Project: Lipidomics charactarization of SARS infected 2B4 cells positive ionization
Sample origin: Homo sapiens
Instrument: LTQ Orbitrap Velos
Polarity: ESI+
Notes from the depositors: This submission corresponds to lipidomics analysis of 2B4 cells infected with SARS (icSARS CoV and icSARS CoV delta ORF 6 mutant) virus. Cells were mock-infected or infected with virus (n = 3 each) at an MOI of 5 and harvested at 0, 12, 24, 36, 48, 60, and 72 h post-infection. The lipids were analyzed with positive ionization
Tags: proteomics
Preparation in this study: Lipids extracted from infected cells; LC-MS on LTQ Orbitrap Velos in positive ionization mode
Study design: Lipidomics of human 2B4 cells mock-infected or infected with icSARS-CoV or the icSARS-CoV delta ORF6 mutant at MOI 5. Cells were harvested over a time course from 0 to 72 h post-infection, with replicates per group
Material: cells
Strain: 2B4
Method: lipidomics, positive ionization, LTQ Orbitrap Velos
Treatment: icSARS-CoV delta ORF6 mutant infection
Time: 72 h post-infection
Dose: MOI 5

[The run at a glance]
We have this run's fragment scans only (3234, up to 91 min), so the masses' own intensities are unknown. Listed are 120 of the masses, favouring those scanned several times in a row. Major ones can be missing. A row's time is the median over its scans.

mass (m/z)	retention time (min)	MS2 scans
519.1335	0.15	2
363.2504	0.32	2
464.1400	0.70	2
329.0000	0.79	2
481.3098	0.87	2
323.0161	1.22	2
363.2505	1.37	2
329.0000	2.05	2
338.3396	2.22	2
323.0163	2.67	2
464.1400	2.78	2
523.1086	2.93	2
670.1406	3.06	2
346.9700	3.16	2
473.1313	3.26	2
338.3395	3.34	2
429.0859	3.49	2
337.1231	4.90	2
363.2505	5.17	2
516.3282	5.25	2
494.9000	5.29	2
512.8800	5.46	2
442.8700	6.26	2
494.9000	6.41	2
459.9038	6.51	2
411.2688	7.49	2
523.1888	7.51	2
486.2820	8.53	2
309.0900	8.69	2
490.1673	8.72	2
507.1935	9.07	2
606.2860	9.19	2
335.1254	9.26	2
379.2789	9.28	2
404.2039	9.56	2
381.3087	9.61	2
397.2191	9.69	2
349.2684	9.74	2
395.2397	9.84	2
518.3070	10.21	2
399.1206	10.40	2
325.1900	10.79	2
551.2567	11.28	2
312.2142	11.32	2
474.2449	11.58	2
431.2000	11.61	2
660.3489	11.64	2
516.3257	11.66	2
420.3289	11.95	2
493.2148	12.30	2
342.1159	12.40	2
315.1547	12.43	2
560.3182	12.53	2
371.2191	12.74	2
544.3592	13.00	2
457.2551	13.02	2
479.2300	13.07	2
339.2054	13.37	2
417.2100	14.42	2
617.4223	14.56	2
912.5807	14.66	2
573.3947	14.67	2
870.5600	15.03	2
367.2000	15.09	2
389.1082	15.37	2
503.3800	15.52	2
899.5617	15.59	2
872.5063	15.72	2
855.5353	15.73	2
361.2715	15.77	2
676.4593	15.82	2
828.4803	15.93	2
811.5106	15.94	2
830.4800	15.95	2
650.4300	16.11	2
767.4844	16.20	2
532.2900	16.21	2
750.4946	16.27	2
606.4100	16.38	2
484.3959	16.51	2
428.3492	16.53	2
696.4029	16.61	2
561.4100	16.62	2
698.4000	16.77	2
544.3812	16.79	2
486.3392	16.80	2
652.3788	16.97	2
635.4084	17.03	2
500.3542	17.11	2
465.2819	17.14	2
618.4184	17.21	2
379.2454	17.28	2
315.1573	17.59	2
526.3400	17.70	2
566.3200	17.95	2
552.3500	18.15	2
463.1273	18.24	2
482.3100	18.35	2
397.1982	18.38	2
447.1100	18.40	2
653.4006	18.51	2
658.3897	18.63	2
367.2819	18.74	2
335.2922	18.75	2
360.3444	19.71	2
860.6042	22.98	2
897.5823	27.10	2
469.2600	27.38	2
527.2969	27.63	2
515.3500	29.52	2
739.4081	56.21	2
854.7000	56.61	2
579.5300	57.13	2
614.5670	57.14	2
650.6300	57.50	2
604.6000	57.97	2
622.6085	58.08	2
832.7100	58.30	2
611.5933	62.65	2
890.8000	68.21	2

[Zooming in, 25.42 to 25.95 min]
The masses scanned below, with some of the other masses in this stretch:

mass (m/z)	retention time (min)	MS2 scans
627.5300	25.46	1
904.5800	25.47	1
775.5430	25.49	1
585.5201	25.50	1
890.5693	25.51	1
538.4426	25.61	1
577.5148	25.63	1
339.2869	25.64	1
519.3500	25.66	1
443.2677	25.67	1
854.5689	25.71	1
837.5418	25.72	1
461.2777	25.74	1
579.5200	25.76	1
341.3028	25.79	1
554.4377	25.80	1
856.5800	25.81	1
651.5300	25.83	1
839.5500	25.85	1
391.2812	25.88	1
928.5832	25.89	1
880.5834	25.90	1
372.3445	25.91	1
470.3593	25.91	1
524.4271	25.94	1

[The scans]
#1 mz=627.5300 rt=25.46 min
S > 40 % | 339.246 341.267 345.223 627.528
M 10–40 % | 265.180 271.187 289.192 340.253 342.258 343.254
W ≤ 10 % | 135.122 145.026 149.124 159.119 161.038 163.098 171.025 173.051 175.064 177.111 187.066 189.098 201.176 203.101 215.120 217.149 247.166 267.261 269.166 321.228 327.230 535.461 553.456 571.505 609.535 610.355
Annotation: Tentative composition C41H71O4+. A better scan would help confirm this. Estimated probability 0.76.
Assigned peaks:
  163.098: C7H15O4+
  247.166: C16H23O2+
  265.180: C16H25O3+
  271.187: C15H27O4+
  289.192: C22H25+
  327.230: C22H31O2+
  341.267: C20H37O4+
  553.456: C37H61O3+
  571.505: C38H67O3+
  627.528: C41H71O4+ (precursor)

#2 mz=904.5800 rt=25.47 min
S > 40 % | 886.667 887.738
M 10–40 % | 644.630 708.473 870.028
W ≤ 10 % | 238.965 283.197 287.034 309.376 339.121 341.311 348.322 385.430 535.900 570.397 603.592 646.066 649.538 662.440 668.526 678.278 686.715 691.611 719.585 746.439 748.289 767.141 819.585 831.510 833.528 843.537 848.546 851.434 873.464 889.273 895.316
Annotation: Tentative composition C47H87NO13P+. A better scan would help confirm this. Some main peaks are unassigned, so the spectrum may be mixed.

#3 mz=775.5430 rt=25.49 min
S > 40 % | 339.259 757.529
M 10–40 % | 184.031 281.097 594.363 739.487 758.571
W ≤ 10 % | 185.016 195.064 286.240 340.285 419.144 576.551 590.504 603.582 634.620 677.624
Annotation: Tentative composition C42H80O10P+. A better scan would help confirm this. Some main peaks are unassigned, so the spectrum may be mixed.

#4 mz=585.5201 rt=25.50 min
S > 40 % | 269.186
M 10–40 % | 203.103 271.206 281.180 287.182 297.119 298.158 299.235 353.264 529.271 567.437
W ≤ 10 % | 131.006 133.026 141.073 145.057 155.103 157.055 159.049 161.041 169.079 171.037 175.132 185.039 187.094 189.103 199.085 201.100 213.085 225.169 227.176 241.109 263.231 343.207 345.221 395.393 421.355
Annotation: Candidate ion formulas, none certain: C34H69N2O5+, score 0.12.

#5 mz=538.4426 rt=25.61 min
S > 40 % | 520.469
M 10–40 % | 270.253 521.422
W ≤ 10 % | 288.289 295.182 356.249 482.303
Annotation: Tentative composition C32H60NO5+. A better scan would help confirm this.

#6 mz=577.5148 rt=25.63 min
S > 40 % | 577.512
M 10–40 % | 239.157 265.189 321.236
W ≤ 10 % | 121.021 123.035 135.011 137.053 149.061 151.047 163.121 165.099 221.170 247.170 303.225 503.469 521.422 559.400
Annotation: Tentative composition C37H69O4+. A better scan would help confirm this.

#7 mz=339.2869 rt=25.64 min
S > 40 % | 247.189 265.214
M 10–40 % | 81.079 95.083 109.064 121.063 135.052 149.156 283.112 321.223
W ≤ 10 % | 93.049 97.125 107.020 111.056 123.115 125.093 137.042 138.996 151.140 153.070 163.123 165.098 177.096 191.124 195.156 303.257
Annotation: Tentative composition C21H39O3+. A better scan would help confirm this. Estimated probability 0.78.
Assigned peaks:
  95.083: C7H11+
  109.064: C7H9O+
  121.063: C8H9O+
  123.115: C9H15+
  265.214: C17H29O2+

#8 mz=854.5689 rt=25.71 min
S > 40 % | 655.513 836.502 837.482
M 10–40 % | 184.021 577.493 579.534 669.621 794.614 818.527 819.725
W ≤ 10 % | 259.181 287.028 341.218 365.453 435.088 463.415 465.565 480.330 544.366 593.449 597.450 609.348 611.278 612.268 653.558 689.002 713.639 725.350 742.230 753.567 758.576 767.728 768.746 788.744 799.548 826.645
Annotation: Tentative composition C43H85NO13P+. A better scan would help confirm this. Estimated probability 0.72.
Assigned peaks:
  287.028: C11H12O7P+
  341.218: C15H33O8+
  463.415: C30H55O3+
  579.534: C37H71O4+
  593.449: C32H66O7P+
  653.558: C40H78O4P+
  758.576: C42H80NO10+

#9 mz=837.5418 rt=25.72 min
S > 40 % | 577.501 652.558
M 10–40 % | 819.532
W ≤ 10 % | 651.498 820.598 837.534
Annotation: Tentative composition C43H82O13P+. Another ion of the same compound would help confirm this. Estimated probability 0.56.
Assigned peaks:
  819.532: C43H80O12P+

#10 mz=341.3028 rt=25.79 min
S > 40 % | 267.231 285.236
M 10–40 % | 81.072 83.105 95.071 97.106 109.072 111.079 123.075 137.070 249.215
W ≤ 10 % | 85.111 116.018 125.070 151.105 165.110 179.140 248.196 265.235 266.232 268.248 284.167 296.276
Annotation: Tentative composition C21H41O3+. A better scan would help confirm this. Some main peaks are unassigned, so the spectrum may be mixed.

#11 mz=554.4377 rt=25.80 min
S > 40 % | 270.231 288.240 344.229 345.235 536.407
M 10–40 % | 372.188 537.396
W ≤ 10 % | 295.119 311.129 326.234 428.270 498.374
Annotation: Tentative composition C32H60NO6+. A better scan would help confirm this.

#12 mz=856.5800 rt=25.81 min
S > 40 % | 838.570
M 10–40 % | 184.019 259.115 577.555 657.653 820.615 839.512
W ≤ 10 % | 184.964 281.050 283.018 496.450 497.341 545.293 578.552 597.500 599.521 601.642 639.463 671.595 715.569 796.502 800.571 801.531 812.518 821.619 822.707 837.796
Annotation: Tentative composition C43H85NO13P+. The selected precursor is its M+2 isotope peak.

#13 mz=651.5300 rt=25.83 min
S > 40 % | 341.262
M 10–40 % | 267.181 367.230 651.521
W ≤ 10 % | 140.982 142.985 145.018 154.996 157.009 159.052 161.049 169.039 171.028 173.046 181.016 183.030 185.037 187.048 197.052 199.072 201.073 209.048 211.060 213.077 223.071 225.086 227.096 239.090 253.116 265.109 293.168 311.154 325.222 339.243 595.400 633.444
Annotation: Tentative composition C43H71O4+. A better scan would help confirm this. Some main peaks are unassigned, so the spectrum may be mixed.

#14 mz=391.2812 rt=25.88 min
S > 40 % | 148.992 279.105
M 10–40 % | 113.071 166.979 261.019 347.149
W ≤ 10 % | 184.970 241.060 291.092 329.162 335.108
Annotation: Tentative composition C24H39O4+. A better scan would help confirm this. Some main peaks are unassigned, so the spectrum may be mixed.

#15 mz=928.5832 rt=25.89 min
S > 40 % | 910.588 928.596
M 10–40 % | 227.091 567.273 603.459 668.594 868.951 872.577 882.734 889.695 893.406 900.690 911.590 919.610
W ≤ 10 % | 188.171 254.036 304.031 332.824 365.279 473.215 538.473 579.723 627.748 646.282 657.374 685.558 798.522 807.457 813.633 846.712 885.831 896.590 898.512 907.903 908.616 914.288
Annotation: Tentative composition C49H87NO13P+. A better scan would help confirm this.

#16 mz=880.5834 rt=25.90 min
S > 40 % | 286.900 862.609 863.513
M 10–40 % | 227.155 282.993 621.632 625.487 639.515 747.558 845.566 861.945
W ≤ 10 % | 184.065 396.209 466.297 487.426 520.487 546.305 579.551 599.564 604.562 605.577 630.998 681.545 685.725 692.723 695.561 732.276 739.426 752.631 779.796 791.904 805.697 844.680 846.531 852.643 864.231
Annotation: Tentative composition C45H87NO13P+. A better scan would help confirm this. Some main peaks are unassigned, so the spectrum may be mixed.

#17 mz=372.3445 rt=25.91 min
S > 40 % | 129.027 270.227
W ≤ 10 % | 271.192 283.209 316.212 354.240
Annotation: Tentative composition C22H46NO3+. Some main peaks are unassigned, so the spectrum may be mixed.

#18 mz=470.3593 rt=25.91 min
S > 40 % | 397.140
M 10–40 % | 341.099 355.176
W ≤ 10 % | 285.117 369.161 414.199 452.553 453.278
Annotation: Tentative composition C30H48NO3+. A better scan would help confirm this. Some main peaks are unassigned, so the spectrum may be mixed.

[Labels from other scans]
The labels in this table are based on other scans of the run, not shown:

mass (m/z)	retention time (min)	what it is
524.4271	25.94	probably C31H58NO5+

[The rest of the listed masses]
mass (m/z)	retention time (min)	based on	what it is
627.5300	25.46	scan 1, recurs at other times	tentatively C41H71O4+ (perhaps background, or a peak's tail)
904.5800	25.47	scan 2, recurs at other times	tentatively C47H87NO13P+ (the spectrum may be mixed) (perhaps background, or a peak's tail)
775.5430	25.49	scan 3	tentatively C42H80O10P+ (the spectrum may be mixed)
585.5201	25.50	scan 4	no label
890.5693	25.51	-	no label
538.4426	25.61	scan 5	tentatively C32H60NO5+
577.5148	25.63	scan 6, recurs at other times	tentatively C37H69O4+ (perhaps background, or a peak's tail)
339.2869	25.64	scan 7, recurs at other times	tentatively C21H39O3+ (perhaps background, or a peak's tail)
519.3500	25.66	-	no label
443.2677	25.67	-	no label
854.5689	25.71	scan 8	tentatively C43H85NO13P+
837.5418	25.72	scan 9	tentatively C43H82O13P+
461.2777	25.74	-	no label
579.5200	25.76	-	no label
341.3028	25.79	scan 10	tentatively C21H41O3+ (the spectrum may be mixed)
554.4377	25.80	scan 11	tentatively C32H60NO6+
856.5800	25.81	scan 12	perhaps an isotope peak of C43H85NO13P+
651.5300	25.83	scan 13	tentatively C43H71O4+ (the spectrum may be mixed)
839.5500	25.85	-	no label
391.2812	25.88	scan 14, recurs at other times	tentatively C24H39O4+ (the spectrum may be mixed) (perhaps background, or a peak's tail)
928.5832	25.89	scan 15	tentatively C49H87NO13P+
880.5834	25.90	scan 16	tentatively C45H87NO13P+ (the spectrum may be mixed)
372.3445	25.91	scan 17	tentatively C22H46NO3+ (the spectrum may be mixed)
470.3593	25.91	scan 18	tentatively C30H48NO3+ (the spectrum may be mixed)